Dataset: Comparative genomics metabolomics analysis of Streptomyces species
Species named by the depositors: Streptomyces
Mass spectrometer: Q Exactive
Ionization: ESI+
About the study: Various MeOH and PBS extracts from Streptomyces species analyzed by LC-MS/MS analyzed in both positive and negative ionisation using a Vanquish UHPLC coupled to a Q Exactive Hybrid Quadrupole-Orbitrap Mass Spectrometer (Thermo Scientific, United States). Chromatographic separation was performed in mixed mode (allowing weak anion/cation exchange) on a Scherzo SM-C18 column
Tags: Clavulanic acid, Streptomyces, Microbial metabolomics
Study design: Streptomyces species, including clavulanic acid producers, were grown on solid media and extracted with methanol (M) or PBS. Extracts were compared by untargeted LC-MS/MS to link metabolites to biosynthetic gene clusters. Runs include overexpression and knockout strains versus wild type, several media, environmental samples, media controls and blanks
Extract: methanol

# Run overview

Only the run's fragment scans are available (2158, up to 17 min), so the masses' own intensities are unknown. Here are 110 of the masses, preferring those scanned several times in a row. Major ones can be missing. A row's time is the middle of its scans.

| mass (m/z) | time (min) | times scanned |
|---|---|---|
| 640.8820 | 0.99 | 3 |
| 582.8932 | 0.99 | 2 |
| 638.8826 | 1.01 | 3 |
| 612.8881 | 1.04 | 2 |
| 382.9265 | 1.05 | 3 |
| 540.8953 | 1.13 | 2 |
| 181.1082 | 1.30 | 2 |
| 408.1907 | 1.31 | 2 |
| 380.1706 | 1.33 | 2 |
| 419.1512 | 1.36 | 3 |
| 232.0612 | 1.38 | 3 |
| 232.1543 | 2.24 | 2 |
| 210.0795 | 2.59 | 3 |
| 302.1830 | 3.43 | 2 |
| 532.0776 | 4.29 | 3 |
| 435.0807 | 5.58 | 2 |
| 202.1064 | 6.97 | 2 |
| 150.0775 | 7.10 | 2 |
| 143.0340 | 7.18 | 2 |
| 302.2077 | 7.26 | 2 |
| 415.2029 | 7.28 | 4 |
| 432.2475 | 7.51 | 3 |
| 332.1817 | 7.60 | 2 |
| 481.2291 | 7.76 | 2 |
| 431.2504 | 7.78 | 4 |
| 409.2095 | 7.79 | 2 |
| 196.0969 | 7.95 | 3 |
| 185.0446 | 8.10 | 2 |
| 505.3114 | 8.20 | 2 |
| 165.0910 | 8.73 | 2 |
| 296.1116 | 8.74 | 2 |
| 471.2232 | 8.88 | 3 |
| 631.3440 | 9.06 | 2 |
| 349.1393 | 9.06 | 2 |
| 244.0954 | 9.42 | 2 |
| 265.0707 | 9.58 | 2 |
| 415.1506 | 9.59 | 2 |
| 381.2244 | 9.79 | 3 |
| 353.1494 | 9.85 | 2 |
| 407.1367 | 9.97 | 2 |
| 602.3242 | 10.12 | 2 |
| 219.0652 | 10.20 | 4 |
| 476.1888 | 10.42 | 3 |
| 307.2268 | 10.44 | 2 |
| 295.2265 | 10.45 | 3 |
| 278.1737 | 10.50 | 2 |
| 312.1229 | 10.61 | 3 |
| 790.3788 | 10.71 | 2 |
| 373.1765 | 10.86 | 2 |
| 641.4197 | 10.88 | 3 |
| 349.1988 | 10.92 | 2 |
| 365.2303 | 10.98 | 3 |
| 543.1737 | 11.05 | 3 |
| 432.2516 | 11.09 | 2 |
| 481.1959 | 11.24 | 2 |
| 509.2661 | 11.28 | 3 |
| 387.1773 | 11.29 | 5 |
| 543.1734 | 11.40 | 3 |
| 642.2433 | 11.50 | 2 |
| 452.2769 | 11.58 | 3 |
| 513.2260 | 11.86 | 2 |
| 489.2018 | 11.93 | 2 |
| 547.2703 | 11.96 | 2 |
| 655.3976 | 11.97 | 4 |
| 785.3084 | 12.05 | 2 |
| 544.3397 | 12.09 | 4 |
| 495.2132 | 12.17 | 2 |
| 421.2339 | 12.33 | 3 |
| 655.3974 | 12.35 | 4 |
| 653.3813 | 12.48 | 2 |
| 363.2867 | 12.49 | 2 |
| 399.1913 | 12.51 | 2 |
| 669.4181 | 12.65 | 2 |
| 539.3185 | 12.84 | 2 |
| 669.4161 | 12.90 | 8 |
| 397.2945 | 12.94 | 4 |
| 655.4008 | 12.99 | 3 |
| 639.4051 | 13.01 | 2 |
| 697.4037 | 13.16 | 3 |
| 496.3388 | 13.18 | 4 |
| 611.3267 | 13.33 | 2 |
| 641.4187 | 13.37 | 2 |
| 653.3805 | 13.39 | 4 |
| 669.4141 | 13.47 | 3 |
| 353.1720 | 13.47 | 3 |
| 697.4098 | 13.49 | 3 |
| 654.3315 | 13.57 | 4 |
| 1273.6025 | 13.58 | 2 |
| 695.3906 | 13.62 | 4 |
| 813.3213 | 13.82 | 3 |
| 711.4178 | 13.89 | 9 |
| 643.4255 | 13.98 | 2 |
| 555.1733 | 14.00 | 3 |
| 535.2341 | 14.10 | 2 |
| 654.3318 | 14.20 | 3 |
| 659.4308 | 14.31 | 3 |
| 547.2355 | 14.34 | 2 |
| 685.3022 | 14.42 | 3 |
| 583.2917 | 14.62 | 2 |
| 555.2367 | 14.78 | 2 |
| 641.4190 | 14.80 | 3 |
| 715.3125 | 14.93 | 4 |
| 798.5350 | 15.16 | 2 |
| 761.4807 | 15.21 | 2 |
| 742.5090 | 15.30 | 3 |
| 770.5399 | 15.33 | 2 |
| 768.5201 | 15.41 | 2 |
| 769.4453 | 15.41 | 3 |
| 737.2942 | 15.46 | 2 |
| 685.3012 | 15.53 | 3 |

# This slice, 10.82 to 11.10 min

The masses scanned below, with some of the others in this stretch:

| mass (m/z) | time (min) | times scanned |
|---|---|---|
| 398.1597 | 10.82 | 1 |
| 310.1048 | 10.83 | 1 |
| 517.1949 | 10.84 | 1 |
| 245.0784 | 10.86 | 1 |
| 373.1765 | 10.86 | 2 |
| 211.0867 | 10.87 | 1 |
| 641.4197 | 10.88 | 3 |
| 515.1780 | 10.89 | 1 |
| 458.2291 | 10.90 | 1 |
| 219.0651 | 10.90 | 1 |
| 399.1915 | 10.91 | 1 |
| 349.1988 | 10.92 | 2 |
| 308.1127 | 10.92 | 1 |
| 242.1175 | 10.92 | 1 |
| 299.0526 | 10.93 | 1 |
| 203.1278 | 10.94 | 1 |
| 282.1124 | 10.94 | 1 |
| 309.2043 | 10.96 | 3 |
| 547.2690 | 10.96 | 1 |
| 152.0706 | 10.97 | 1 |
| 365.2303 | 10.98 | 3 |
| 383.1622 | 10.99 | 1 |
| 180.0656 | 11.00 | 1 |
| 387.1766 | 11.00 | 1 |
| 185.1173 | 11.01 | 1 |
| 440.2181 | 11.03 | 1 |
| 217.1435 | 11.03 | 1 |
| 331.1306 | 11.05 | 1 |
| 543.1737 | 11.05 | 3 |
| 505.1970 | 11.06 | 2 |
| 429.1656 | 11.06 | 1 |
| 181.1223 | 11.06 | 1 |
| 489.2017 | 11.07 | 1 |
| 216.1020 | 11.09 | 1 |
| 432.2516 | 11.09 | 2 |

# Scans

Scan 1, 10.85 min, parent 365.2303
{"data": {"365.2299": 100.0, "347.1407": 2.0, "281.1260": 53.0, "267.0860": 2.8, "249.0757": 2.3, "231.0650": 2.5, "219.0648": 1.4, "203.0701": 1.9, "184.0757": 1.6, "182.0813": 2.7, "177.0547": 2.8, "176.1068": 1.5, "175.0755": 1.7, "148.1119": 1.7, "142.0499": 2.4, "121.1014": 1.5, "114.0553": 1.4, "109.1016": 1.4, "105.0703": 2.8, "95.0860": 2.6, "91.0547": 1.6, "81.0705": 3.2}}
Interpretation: Low-mass fragments fit 105.0703 C8H9+, 81.0705 C6H9+.

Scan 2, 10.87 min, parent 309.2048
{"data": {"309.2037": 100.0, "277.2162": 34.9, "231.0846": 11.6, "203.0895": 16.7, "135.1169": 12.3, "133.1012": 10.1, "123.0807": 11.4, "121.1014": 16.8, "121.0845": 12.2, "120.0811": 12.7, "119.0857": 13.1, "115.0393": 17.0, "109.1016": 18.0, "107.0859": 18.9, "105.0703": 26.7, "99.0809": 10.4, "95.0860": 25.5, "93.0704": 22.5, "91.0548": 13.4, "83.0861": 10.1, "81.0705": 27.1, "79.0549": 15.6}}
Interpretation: Low-mass fragments fit 135.1169 C10H15+, 133.1012 C10H13+, 123.0807 C8H11O+, 121.1014 C9H13+, 120.0811 C8H10N+, 119.0857 C9H11+, 115.0393 C5H7O3+, 109.1016 C8H13+, 107.0859 C8H11+, 105.0703 C8H9+, 99.0809 C6H11O+, 95.0860 C7H11+, 93.0704 C7H9+, 91.0548 C7H7+, 83.0861 C6H11+, 81.0705 C6H9+, 79.0549 C6H7+. Commonly read as 120.0811 (phenylalanine immonium), 91.0548 (benzyl or tropylium), though other structures fit.

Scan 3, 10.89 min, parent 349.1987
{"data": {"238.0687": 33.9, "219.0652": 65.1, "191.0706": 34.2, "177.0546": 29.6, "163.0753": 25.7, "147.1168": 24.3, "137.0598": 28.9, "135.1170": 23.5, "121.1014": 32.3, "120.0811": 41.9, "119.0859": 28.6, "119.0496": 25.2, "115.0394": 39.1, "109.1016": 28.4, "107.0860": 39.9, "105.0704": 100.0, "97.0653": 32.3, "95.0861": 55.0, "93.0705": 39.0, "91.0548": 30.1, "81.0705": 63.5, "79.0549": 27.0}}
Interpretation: Low-mass fragments fit 147.1168 C11H15+, 135.1170 C10H15+, 121.1014 C9H13+, 120.0811 C8H10N+, 119.0859 C9H11+, 115.0394 C5H7O3+, 109.1016 C8H13+, 107.0860 C8H11+, 105.0704 C8H9+, 97.0653 C6H9O+, 95.0861 C7H11+, 93.0705 C7H9+, 91.0548 C7H7+, 81.0705 C6H9+, 79.0549 C6H7+. Commonly read as 120.0811 (phenylalanine immonium), 91.0548 (benzyl or tropylium), though other structures fit.

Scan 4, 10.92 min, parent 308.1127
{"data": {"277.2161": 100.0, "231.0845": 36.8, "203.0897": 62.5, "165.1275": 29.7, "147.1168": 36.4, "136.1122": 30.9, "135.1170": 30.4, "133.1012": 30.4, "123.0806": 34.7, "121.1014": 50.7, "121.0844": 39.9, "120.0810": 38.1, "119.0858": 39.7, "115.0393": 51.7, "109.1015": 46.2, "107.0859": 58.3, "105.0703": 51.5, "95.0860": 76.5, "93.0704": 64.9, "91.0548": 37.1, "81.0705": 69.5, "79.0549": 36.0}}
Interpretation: Low-mass fragments fit 165.1275 C11H17O+, 147.1168 C11H15+, 136.1122 C9H14N+, 135.1170 C10H15+, 133.1012 C10H13+, 123.0806 C8H11O+, 121.1014 C9H13+, 120.0810 C8H10N+, 119.0858 C9H11+, 115.0393 C5H7O3+, 109.1015 C8H13+, 107.0859 C8H11+, 105.0703 C8H9+, 95.0860 C7H11+, 93.0704 C7H9+, 91.0548 C7H7+, 81.0705 C6H9+, 79.0549 C6H7+. Commonly read as 120.0810 (phenylalanine immonium), 91.0548 (benzyl or tropylium), though other structures fit.

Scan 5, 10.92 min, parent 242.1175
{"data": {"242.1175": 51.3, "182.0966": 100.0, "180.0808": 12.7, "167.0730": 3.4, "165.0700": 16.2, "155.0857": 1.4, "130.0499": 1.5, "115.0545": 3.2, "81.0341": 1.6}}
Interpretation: Composition C15H16NO2+; not identified further.
Peak formulas, by exact mass:
  242.1175: C15H16NO2+ precursor
  182.0966: C13H12N+ (loss of C2H4O2)
  180.0808: C13H10N+ (loss of C2H6O2)
  165.0700: C13H9+ (loss of C2H7NO2)

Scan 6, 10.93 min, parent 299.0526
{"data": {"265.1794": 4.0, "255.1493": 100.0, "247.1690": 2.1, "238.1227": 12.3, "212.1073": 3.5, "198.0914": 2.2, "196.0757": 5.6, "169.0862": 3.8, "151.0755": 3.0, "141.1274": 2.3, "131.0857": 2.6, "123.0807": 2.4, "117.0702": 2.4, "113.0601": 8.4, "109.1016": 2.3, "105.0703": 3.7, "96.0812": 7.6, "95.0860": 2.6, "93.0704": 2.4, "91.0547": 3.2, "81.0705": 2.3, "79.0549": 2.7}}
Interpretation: Low-mass fragments fit 113.0601 C6H9O2+, 96.0812 C6H10N+.

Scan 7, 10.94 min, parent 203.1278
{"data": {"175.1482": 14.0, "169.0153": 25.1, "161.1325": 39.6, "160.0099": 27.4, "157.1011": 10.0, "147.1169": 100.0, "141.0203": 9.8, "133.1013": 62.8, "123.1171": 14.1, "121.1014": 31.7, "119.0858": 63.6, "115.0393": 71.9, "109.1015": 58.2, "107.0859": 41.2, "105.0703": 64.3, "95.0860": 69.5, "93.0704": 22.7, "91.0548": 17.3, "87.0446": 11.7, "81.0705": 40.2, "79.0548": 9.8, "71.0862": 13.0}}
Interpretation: C10H19O4+; most likely C10H18O4 as [M+H]+. No structure assigned.
Peak formulas, by exact mass:
  123.1171: C9H15+ (loss of CH4O4)
  121.1014: C9H13+
  119.0858: C9H11+
  115.0393: C5H7O3+ (loss of C5H12O)
  109.1015: C8H13+ (loss of C2H6O4)
  107.0859: C8H11+
  105.0703: C8H9+
  95.0860: C7H11+ (loss of C3H8O4)
  93.0704: C7H9+
  91.0548: C7H7+
  87.0446: C4H7O2+ (loss of C6H12O2)
  81.0705: C6H9+ (loss of C4H10O4)
  79.0548: C6H7+
  71.0862: C5H11+ (loss of C5H8O4)

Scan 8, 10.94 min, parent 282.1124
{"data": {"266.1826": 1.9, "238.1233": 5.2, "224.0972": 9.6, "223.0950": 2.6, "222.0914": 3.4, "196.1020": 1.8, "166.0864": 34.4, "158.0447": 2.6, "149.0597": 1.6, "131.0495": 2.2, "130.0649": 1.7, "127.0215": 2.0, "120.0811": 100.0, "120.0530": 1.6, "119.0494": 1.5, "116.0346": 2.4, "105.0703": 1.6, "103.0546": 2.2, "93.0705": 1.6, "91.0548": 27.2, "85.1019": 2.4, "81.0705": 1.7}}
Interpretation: Composition C17H16NO3+; not identified further.
Peak formulas, by exact mass:
  238.1233: C16H16NO+ (loss of CO2)
  166.0864: C9H12NO2+ (loss of C8H4O)
  120.0811: C8H10N+ (loss of C9H6O3)
  91.0548: C7H7+ (loss of C10H9NO3)

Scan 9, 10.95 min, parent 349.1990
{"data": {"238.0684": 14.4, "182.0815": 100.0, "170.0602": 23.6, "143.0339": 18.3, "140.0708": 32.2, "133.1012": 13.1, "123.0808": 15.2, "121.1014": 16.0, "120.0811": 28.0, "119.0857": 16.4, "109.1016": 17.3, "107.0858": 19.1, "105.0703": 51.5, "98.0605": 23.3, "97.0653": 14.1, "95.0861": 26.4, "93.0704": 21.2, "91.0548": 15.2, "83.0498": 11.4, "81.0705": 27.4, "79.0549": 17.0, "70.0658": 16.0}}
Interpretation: Low-mass fragments fit 140.0708 C7H10NO2+, 133.1012 C10H13+, 123.0808 C8H11O+, 121.1014 C9H13+, 120.0811 C8H10N+, 119.0857 C9H11+, 109.1016 C8H13+, 107.0858 C8H11+, 105.0703 C8H9+, 98.0605 C5H8NO+, 97.0653 C6H9O+, 95.0861 C7H11+, 93.0704 C7H9+, 91.0548 C7H7+, 83.0498 C5H7O+, 81.0705 C6H9+, 79.0549 C6H7+. Commonly read as 120.0811 (phenylalanine immonium), 91.0548 (benzyl or tropylium), though other structures fit.

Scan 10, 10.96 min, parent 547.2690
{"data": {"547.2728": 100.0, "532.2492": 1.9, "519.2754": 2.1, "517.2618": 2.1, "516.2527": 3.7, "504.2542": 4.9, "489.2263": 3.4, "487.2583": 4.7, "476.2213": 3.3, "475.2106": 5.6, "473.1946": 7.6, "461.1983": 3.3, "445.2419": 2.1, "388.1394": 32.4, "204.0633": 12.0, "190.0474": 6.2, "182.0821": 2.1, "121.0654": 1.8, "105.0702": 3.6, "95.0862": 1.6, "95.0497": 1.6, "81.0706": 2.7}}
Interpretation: Low-mass fragments fit 121.0654 C8H9O+, 105.0702 C8H9+.

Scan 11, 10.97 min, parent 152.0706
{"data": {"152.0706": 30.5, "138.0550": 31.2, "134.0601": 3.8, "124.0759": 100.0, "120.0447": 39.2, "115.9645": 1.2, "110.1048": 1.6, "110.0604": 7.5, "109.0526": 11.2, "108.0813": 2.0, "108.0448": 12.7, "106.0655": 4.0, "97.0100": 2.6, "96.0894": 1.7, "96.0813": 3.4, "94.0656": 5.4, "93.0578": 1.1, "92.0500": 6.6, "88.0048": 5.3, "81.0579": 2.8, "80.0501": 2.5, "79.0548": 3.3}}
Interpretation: Composition C8H10NO2+; not identified further.
Peak formulas, by exact mass:
  152.0706: C8H10NO2+ precursor
  138.0550: C7H8NO2+ (loss of CH2)
  124.0759: C7H10NO+ (loss of CO)
  120.0447: C7H6NO+ (loss of CH4O)
  110.0604: C6H8NO+ (loss of C2H2O)
  109.0526: C6H7NO+•
  108.0448: C6H6NO+ (loss of C2H4O)
  106.0655: C7H8N+ (loss of CH2O2)
  94.0656: C6H8N+ (loss of C2H2O2)
  92.0500: C6H6N+ (loss of C2H4O2)

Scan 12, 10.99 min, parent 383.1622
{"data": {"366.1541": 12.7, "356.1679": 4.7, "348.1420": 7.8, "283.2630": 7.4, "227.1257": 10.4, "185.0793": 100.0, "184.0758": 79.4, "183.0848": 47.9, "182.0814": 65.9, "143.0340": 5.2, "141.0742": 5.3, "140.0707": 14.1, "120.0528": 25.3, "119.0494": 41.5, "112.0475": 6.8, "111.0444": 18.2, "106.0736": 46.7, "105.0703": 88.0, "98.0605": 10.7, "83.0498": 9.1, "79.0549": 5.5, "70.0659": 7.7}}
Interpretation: Low-mass fragments fit 143.0340 C6H7O4+, 140.0707 C7H10NO2+, 111.0444 C6H7O2+, 105.0703 C8H9+, 98.0605 C5H8NO+, 83.0498 C5H7O+, 79.0549 C6H7+.

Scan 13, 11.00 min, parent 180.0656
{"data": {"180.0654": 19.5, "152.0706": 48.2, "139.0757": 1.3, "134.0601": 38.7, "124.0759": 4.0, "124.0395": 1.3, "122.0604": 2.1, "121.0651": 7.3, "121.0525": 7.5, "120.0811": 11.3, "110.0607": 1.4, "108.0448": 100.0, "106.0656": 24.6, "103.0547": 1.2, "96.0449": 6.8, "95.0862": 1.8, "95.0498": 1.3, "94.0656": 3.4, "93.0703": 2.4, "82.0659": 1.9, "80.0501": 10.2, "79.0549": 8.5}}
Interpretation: Composition C9H10NO3+; not identified further.
Peak formulas, by exact mass:
  180.0654: C9H10NO3+ precursor
  152.0706: C8H10NO2+ (loss of CO)
  134.0601: C8H8NO+ (loss of CH2O2)
  124.0759: C7H10NO+ (loss of C2O2)
  121.0651: C8H9O+ (loss of CHNO2)
  108.0448: C6H6NO+ (loss of C3H4O2)
  106.0656: C7H8N+ (loss of C2H2O3)
  96.0449: C5H6NO+ (loss of C4H4O2)
  80.0501: C5H6N+ (loss of C4H4O3)
  79.0549: C6H7+ (loss of C3H3NO3)
Candidates, with the chance of each:
  alapyridaine, CC(C(=O)[O-])[n+]1cc(O)ccc1CO as [M+H-H2O]+ 0.04
  2-[2-formyl-5-(hydroxymethyl)pyrrol-1-yl]propanoic acid, CC(C(=O)O)n1c(C=O)ccc1CO as [M+H-H2O]+ (in silico) 0.04
  CC1C(=O)OCc2ccc(C=O)n21 as [M+H]+ 0.03
  other 0.89

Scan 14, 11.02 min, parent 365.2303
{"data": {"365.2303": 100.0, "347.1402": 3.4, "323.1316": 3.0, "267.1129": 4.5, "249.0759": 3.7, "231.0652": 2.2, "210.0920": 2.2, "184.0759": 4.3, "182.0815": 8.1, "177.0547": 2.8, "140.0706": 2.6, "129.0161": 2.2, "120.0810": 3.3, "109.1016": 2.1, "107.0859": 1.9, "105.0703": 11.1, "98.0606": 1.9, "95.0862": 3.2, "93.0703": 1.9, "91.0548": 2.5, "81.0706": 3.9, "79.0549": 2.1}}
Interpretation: Low-mass fragments fit 140.0706 C7H10NO2+, 120.0810 C8H10N+, 109.1016 C8H13+, 107.0859 C8H11+, 105.0703 C8H9+, 98.0606 C5H8NO+, 95.0862 C7H11+, 93.0703 C7H9+, 91.0548 C7H7+, 81.0706 C6H9+, 79.0549 C6H7+. Commonly read as 120.0810 (phenylalanine immonium), 91.0548 (benzyl or tropylium), though other structures fit.

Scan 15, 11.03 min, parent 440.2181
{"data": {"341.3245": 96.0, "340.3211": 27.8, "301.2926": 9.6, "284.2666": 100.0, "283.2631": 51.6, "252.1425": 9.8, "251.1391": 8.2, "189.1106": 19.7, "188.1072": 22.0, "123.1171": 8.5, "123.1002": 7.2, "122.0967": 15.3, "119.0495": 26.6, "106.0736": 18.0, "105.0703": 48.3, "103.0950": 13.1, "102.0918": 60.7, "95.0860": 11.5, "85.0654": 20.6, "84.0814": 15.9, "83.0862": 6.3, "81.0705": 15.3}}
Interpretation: Low-mass fragments fit 123.1171 C9H15+, 122.0967 C8H12N+, 105.0703 C8H9+, 102.0918 C5H12NO+, 95.0860 C7H11+, 85.0654 C5H9O+, 84.0814 C5H10N+, 83.0862 C6H11+, 81.0705 C6H9+. Commonly read as 84.0814 (lysine or pipecolate immonium), though other structures fit.

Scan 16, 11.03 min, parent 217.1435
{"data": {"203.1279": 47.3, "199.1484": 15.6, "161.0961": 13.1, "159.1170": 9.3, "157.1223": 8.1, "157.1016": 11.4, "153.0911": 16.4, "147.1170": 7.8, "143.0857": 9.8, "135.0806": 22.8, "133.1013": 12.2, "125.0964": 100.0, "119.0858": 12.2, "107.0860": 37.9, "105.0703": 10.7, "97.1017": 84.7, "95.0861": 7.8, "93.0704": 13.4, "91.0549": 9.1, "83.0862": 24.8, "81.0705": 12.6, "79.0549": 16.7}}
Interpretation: [M+H]+ of C11H20O4; best candidate, uncertain: Dimethyl azelate, COC(=O)CCCCCCCC(=O)OC. Likely class: Fatty Acyls.
Peak formulas, by exact mass:
  203.1279: C10H19O4+ (loss of CH2)
  157.1223: C9H17O2+ (loss of C2H4O2)
  153.0911: C9H13O2+
  135.0806: C9H11O+
  133.1013: C10H13+
  125.0964: C8H13O+ (loss of C3H8O3)
  119.0858: C9H11+
  107.0860: C8H11+
  105.0703: C8H9+
  97.1017: C7H13+ (loss of C4H8O4)
  95.0861: C7H11+ (loss of C4H10O4)
  93.0704: C7H9+
  91.0549: C7H7+
  83.0862: C6H11+ (loss of C5H10O4)
  81.0705: C6H9+ (loss of C5H12O4)
  79.0549: C6H7+
Candidates for C11H20O4 [M+H]+, with the chance of each:
  Dimethyl azelate, COC(=O)CCCCCCCC(=O)OC 0.68
  10-Methoxy-10-oxodecanoic acid, COC(=O)CCCCCCCCC(=O)O 0.04
  other 0.28

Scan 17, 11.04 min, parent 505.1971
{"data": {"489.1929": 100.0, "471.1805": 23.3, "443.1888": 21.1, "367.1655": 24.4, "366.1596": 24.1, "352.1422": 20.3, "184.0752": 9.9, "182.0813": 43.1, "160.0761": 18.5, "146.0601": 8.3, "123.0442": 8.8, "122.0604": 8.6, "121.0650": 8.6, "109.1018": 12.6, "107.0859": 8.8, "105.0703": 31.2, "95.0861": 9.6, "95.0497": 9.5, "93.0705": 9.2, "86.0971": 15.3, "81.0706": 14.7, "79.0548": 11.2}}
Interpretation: C28H29N2O7+; most likely C28H28N2O7 as [M+H]+. No structure assigned. This scan alone may not settle the call.
Peak formulas, by exact mass:
  367.1655: C21H23N2O4+ (loss of C7H6O3)
  352.1422: C20H20N2O4+•
  184.0752: C12H10NO+
  182.0813: C9H12NO3+
  160.0761: C10H10NO+
  146.0601: C9H8NO+
  123.0442: C7H7O2+
  122.0604: C7H8NO+
  121.0650: C8H9O+
  109.1018: C8H13+
  107.0859: C8H11+
  105.0703: C8H9+
  95.0861: C7H11+
  95.0497: C6H7O+
  93.0705: C7H9+
  86.0971: C5H12N+
  81.0706: C6H9+
  79.0548: C6H7+

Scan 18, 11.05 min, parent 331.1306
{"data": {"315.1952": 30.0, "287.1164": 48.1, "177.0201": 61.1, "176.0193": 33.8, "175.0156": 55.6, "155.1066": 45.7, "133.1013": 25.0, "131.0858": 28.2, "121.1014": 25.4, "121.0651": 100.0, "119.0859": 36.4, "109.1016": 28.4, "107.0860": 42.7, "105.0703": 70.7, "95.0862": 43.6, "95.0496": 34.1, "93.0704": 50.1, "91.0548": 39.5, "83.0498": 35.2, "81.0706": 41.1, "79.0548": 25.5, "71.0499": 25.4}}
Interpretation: Low-mass fragments fit 155.1066 C9H15O2+, 133.1013 C10H13+, 131.0858 C10H11+, 121.1014 C9H13+, 121.0651 C8H9O+, 119.0859 C9H11+, 109.1016 C8H13+, 107.0860 C8H11+, 105.0703 C8H9+, 95.0862 C7H11+, 95.0496 C6H7O+, 93.0704 C7H9+, 91.0548 C7H7+, 83.0498 C5H7O+, 81.0706 C6H9+, 79.0548 C6H7+. Commonly read as 91.0548 (benzyl or tropylium), though other structures fit.

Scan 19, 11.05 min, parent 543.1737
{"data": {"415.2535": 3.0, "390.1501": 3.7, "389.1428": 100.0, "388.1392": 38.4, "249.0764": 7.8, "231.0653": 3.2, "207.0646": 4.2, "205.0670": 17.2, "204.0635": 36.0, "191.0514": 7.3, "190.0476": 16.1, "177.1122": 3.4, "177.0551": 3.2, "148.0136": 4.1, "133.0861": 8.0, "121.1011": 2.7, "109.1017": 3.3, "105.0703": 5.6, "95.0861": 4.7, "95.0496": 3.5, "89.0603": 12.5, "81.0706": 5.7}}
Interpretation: Low-mass fragments fit 133.0861 C6H13O3+, 105.0703 C8H9+, 89.0603 C4H9O2+, 81.0706 C6H9+.

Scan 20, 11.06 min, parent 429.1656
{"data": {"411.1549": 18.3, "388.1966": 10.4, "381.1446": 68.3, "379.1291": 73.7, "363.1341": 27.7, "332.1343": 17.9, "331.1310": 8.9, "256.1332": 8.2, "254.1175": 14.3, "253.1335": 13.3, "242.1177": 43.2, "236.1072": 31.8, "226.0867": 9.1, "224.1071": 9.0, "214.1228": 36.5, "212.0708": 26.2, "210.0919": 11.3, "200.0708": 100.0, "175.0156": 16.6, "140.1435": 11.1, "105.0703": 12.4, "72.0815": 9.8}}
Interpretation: C22H25N2O7+; most likely C22H24N2O7 as [M+H]+. No structure assigned.
Peak formulas, by exact mass:
  381.1446: C21H21N2O5+ (loss of CH4O2)
  379.1291: C21H19N2O5+
  363.1341: C21H19N2O4+
  256.1332: C16H18NO2+ (loss of C6H7NO5)
  254.1175: C16H16NO2+ (loss of C6H9NO5)
  253.1335: C16H17N2O+ (loss of C6H8O6)
  242.1177: C15H16NO2+ (loss of C7H9NO5)
  236.1072: C16H14NO+ (loss of C6H11NO6)
  226.0867: C14H12NO2+
  224.1071: C15H14NO+
  214.1228: C14H16NO+
  212.0708: C13H10NO2+
  210.0919: C14H12NO+
  200.0708: C12H10NO2+
  140.1435: C9H18N+
  105.0703: C8H9+
  72.0815: C4H10N+

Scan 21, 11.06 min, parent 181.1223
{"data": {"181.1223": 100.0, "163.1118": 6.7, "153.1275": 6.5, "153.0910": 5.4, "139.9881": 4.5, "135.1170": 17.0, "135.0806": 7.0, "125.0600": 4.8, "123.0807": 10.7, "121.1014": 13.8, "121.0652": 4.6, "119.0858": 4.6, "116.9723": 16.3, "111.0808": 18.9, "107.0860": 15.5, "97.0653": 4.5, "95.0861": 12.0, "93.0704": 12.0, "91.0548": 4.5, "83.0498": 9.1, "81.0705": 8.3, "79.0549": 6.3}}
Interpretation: C11H17O2+; most likely C11H16O2 as [M+H]+. No structure assigned.
Peak formulas, by exact mass:
  181.1223: C11H17O2+ precursor
  163.1118: C11H15O+ (loss of H2O)
  153.1275: C10H17O+ (loss of CO)
  153.0910: C9H13O2+ (loss of C2H4)
  135.1170: C10H15+ (loss of CH2O2)
  135.0806: C9H11O+ (loss of C2H6O)
  125.0600: C7H9O2+ (loss of C4H8)
  123.0807: C8H11O+ (loss of C3H6O)
  121.1014: C9H13+ (loss of C2H4O2)
  121.0652: C8H9O+ (loss of C3H8O)
  119.0858: C9H11+ (loss of C2H6O2)
  111.0808: C7H11O+ (loss of C4H6O)
  107.0860: C8H11+ (loss of C3H6O2)
  97.0653: C6H9O+ (loss of C5H8O)
  95.0861: C7H11+ (loss of C4H6O2)
  93.0704: C7H9+ (loss of C4H8O2)
  91.0548: C7H7+ (loss of C4H10O2)
  83.0498: C5H7O+ (loss of C6H10O)
  81.0705: C6H9+ (loss of C5H8O2)
  79.0549: C6H7+ (loss of C5H10O2)

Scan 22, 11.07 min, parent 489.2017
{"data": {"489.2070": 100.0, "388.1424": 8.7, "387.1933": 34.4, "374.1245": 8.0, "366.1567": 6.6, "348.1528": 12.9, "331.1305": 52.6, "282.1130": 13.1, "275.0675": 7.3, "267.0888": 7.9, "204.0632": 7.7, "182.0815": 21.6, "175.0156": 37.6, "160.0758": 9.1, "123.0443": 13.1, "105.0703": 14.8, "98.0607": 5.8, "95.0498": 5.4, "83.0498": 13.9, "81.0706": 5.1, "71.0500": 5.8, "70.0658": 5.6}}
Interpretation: Low-mass fragments fit 160.0758 C10H10NO+, 123.0443 C7H7O2+, 105.0703 C8H9+, 98.0607 C5H8NO+, 95.0498 C6H7O+, 83.0498 C5H7O+, 81.0706 C6H9+, 70.0658 C4H8N+.

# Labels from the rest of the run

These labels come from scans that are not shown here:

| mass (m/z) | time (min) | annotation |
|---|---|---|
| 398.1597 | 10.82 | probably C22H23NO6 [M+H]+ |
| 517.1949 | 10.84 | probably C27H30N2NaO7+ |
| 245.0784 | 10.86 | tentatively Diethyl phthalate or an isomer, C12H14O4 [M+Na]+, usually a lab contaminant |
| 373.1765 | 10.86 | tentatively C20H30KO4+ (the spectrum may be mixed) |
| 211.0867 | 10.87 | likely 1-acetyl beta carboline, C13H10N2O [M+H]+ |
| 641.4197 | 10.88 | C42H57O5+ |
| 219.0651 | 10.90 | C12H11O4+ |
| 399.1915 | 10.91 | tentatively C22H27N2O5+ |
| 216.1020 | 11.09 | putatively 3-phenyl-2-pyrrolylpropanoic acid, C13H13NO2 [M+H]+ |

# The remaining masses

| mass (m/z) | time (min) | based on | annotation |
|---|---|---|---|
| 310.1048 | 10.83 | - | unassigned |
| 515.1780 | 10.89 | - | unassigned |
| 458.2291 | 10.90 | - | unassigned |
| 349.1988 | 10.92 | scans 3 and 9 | unassigned |
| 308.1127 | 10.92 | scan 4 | unassigned |
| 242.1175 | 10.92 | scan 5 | C15H16NO2+ |
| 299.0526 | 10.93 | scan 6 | unassigned |
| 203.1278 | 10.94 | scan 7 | probably C10H18O4 [M+H]+ |
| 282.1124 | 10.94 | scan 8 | C17H16NO3+ |
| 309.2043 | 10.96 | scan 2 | unassigned |
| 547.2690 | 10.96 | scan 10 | unassigned |
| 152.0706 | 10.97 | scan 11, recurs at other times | C8H10NO2+ (perhaps background, or a peak's tail) |
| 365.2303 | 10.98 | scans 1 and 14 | unassigned |
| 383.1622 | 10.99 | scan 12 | unassigned |
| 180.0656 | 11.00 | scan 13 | C9H10NO3+ |
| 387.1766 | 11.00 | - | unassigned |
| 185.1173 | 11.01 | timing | probably [M+H-H2O]+ of the molecule that gives 203.1278 (C10H18O4) |
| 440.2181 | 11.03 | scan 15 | unassigned |
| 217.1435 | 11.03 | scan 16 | tentatively Dimethyl azelate, C11H20O4 [M+H]+ |
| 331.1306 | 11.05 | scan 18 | unassigned |
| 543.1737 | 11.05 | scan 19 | unassigned |
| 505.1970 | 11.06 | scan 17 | probably C28H28N2O7 [M+H]+ |
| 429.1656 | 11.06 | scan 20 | probably C22H24N2O7 [M+H]+ |
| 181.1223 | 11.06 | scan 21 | probably C11H16O2 [M+H]+ |
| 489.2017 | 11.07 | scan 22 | unassigned |
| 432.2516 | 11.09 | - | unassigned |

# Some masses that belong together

- At 10.94 min, 2 masses probably come from one molecule, C10H18O4: 203.1278 [M+H]+ and 185.1173 [M+H-H2O]+.